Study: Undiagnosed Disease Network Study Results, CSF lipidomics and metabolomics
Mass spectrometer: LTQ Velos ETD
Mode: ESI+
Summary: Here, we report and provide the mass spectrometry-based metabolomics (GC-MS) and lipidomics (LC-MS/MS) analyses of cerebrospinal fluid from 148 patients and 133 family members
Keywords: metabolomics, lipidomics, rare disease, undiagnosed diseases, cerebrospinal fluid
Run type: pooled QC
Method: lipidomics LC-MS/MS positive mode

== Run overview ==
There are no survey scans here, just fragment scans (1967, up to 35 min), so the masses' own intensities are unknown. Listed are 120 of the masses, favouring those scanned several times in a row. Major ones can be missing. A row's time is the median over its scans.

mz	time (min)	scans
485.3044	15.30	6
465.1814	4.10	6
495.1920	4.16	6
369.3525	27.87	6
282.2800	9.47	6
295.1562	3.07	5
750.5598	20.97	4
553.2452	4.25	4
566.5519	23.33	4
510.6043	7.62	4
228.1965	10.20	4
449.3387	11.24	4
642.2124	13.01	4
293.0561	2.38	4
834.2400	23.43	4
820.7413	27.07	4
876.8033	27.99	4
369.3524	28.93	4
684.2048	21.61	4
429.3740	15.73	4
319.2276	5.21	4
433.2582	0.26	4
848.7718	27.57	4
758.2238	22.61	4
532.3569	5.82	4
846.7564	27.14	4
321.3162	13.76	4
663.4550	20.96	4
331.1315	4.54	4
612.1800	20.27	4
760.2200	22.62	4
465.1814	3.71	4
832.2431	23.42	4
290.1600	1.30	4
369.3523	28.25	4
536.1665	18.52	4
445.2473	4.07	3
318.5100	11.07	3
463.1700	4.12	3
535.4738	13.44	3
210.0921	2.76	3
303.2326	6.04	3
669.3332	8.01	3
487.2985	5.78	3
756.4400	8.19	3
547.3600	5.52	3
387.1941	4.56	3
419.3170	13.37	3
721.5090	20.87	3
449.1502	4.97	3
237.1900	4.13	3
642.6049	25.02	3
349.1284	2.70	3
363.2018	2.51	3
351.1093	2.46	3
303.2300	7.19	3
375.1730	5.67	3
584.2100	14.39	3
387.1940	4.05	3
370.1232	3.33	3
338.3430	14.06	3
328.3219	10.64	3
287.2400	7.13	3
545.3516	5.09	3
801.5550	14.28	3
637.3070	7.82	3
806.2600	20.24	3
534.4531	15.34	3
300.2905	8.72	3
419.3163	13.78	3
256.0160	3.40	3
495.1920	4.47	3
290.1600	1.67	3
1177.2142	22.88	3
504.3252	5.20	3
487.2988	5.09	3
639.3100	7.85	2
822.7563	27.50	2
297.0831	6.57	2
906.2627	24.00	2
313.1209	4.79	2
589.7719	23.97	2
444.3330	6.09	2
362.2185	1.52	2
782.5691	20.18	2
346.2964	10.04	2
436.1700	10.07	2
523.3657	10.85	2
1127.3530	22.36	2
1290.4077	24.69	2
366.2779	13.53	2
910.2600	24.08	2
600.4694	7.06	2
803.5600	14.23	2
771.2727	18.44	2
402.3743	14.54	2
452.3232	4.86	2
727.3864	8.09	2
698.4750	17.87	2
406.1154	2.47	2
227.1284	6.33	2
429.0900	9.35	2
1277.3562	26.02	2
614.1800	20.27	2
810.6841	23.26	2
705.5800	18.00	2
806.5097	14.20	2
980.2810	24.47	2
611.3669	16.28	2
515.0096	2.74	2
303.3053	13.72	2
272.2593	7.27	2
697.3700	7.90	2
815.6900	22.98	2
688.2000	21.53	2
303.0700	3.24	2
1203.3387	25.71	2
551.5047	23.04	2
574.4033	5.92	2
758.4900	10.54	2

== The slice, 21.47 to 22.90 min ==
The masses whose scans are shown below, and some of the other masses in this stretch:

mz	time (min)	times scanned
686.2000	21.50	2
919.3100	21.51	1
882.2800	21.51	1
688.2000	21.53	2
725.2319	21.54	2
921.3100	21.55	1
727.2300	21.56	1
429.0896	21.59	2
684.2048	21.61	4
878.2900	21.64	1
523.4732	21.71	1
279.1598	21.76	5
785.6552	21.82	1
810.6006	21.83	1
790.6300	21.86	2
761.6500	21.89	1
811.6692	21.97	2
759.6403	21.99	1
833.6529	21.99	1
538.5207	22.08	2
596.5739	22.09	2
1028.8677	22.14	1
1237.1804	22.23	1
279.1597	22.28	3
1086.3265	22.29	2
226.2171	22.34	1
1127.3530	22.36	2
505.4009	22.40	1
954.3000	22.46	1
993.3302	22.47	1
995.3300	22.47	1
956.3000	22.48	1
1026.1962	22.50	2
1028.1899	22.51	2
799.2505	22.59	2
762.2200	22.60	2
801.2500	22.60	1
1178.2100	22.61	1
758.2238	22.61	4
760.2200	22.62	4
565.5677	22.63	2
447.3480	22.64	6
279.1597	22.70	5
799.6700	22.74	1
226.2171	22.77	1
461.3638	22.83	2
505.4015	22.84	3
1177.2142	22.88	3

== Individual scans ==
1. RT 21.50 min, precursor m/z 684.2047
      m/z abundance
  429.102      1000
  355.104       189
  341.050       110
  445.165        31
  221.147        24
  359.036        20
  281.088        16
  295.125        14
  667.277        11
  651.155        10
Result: Reads as siloxane background ion. A better scan would help confirm this. Confidence 0.93.

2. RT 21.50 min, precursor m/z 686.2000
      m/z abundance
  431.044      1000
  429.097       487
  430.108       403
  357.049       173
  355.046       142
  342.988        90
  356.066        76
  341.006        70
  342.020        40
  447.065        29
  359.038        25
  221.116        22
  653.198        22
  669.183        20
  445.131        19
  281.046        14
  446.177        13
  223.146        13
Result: Reads as siloxane background ion. A better scan would help confirm this. Confidence 0.93.

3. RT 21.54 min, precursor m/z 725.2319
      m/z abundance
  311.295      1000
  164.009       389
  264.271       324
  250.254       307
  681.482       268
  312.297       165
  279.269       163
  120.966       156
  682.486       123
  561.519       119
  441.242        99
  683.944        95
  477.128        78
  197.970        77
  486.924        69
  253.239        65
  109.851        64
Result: Best ion formula, uncertain: C33H41O18+. A better scan would help confirm this.

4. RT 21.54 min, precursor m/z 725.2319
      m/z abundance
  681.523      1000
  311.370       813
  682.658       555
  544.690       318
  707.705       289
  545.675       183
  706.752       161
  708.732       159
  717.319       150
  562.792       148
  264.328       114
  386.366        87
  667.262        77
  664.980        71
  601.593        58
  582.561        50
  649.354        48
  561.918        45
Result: Best ion formula, uncertain: C33H41O18+. A better scan would help confirm this. Much of the strong signal is not assigned to this ion.

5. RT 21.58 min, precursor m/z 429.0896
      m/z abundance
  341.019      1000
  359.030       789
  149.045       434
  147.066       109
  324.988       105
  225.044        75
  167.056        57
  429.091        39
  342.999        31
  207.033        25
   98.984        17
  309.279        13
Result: Reads as siloxane background ion. Confidence 0.95.

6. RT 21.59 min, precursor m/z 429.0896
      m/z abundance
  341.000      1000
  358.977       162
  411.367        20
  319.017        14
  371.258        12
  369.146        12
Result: Reads as siloxane background ion. A better scan would help confirm this. Confidence 0.93.

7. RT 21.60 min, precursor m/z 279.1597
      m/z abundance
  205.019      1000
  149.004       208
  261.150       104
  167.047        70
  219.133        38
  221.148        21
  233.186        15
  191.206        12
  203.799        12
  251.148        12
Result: Losses from the precursor: H2O to 261.150. Best ion formula, uncertain: C16H23O4+. Much of the strong signal is not assigned to this ion.

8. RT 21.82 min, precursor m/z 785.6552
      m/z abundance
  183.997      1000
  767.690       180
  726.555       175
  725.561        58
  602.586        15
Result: Best ion formula, uncertain: C45H90N2O6P+. Much of the strong signal is not assigned to this ion.

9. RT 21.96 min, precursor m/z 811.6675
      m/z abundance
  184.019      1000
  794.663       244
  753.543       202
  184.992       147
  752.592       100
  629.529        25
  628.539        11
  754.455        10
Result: Likely formula C47H91N2O6P ([M+H]+, ion C47H92N2O6P+). A better scan would help confirm this. Confidence 0.73.

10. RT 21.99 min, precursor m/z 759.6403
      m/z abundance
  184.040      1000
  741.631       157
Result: Losses from the precursor: H2O to 741.631. The ion is C43H88N2O6P+.

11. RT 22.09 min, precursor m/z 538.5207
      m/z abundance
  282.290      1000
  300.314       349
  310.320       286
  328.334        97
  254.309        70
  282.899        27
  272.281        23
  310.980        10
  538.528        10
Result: The ion is C34H68NO3+. A better scan would help confirm this.

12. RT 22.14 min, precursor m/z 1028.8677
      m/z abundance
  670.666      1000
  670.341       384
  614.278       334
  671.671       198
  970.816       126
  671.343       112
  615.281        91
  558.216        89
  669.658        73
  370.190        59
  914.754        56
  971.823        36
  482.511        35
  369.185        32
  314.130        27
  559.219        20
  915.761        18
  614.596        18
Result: Best ion formula, uncertain: C67H114NO6+. A better scan would help confirm this.

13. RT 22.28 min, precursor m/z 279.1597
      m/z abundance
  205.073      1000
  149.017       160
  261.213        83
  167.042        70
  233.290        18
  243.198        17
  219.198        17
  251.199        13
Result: The ion is C16H23O4+. A better scan would help confirm this. Much of the strong signal is not assigned to this ion.

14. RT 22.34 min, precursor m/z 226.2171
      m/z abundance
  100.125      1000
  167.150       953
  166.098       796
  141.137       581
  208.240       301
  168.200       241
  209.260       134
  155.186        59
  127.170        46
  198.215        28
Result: Best ion formula, uncertain: C14H28NO+. A better scan would help confirm this.

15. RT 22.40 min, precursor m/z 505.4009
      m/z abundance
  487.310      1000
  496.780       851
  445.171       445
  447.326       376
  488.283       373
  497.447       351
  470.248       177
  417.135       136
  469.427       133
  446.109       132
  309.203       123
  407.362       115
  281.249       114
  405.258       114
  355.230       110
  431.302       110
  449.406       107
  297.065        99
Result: Best ion formula, uncertain: C30H53N2O4+. A better scan would help confirm this.

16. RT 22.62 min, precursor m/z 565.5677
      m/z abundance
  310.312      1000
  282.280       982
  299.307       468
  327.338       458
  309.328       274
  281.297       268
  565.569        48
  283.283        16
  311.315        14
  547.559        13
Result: [M+H]+ of C36H72N2O2; probably N-[2-(hexadecanoylamino)ethyl]octadecanamide, CCCCCCCCCCCCCCCCCC(=O)NCCNC(=O)CCCCCCCCCCCCCCC or a near isomer. Confidence 0.73.

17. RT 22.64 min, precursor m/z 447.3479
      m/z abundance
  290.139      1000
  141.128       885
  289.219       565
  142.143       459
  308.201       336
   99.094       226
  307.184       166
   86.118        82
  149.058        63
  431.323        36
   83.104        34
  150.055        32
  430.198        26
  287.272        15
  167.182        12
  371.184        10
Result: Best ion formula, uncertain: C28H47O4+. Much of the strong signal is not assigned to this ion.

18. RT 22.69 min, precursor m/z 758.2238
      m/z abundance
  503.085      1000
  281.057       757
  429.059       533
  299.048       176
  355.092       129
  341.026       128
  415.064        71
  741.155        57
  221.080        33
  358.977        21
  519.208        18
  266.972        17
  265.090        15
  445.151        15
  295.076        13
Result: Reads as siloxane background ion. A better scan would help confirm this. Confidence 0.93.

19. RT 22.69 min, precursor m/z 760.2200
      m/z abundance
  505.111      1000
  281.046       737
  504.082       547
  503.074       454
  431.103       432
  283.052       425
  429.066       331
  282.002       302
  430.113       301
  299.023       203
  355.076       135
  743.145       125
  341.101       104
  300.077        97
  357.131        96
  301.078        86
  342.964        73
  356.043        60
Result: Reads as siloxane background ion. A better scan would help confirm this. Confidence 0.93.

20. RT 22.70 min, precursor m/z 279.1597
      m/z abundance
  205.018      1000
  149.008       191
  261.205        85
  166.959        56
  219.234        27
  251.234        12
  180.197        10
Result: Best ion formula, uncertain: C16H23O4+. Much of the strong signal is not assigned to this ion.

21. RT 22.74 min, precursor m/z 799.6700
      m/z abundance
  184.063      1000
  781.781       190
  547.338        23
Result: The ion is C46H92N2O6P+. A better scan would help confirm this.

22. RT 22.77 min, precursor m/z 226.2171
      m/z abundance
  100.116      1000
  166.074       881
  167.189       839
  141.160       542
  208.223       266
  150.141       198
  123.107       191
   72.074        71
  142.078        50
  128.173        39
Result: Best ion formula, uncertain: C14H28NO+. A better scan would help confirm this.

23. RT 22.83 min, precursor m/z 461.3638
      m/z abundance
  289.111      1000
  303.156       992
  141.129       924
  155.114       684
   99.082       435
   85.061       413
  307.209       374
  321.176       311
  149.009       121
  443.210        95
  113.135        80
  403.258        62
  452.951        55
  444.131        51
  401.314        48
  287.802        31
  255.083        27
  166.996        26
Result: The ion is C29H49O4+. A better scan would help confirm this. Much of the strong signal is not assigned to this ion.

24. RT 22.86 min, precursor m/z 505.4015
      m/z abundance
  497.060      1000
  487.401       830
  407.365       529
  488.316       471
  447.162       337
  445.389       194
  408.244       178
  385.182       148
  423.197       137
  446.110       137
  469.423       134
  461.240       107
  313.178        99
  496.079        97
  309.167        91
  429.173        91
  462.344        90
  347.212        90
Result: Best ion formula, uncertain: C30H53N2O4+. A better scan would help confirm this.

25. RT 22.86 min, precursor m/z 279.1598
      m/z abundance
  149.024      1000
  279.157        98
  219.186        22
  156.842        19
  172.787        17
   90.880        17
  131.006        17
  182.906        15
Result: Likely formula C16H22O4 ([M+H]+, ion C16H23O4+). Confidence 0.86. Class: Benzene and substituted derivatives.

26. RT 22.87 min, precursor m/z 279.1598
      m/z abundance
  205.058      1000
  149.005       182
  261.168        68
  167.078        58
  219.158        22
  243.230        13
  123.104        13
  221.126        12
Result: The ion is C16H23O4+. A better scan would help confirm this. Much of the strong signal is not assigned to this ion.

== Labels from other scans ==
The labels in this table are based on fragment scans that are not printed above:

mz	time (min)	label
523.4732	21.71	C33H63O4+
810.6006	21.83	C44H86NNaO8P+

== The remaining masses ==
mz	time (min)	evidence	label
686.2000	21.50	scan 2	probably a siloxane background ion
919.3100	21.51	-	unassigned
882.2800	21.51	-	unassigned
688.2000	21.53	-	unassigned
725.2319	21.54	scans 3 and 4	tentatively C33H41O18+
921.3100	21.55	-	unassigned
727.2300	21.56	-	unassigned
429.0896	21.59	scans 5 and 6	probably a siloxane background ion
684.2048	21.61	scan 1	probably a siloxane background ion
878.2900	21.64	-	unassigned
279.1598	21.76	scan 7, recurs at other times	tentatively C16H23O4+ (the spectrum may be mixed) (perhaps background, or a peak's tail)
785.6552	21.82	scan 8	tentatively C45H90N2O6P+ (the spectrum may be mixed)
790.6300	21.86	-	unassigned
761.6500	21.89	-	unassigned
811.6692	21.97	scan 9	probably C47H91N2O6P [M+H]+
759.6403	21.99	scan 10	probably C43H88N2O6P+
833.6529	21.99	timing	probably [M+Na]+ of the molecule that gives 811.6692 (C47H91N2O6P)
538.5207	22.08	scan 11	probably C34H68NO3+
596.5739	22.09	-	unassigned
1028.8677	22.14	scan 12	tentatively C67H114NO6+
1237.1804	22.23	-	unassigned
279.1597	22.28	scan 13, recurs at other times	probably C16H23O4+ (the spectrum may be mixed) (perhaps background, or a peak's tail)
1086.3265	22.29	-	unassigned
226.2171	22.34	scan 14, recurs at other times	tentatively C14H28NO+ (perhaps background, or a peak's tail)
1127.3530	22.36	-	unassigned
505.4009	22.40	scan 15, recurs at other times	tentatively C30H53N2O4+ (perhaps background, or a peak's tail)
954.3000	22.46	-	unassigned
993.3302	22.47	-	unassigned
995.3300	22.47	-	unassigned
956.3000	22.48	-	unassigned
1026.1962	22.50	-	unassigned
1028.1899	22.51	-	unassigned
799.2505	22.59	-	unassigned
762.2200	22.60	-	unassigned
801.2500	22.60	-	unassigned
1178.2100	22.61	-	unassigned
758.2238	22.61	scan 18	probably a siloxane background ion
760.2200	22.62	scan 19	probably a siloxane background ion
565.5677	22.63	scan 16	likely N-[2-(hexadecanoylamino)ethyl]octadecanamide or an isomer, C36H72N2O2 [M+H]+, usually a lab contaminant
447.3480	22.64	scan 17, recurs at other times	tentatively C28H47O4+ (the spectrum may be mixed) (perhaps background, or a peak's tail)
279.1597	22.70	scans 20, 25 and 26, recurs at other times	probably C16H22O4 [M+H]+ (perhaps background, or a peak's tail)
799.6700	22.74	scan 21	probably C46H92N2O6P+
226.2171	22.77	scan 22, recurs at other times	tentatively C14H28NO+ (perhaps background, or a peak's tail)
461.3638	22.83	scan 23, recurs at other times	probably C29H49O4+ (the spectrum may be mixed) (perhaps background, or a peak's tail)
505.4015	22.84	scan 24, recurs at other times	tentatively C30H53N2O4+ (perhaps background, or a peak's tail)
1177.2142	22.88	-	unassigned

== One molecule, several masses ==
- At 21.97 min, 2 masses probably come from one molecule, C47H91N2O6P: 811.6692 [M+H]+ and 833.6529 [M+Na]+.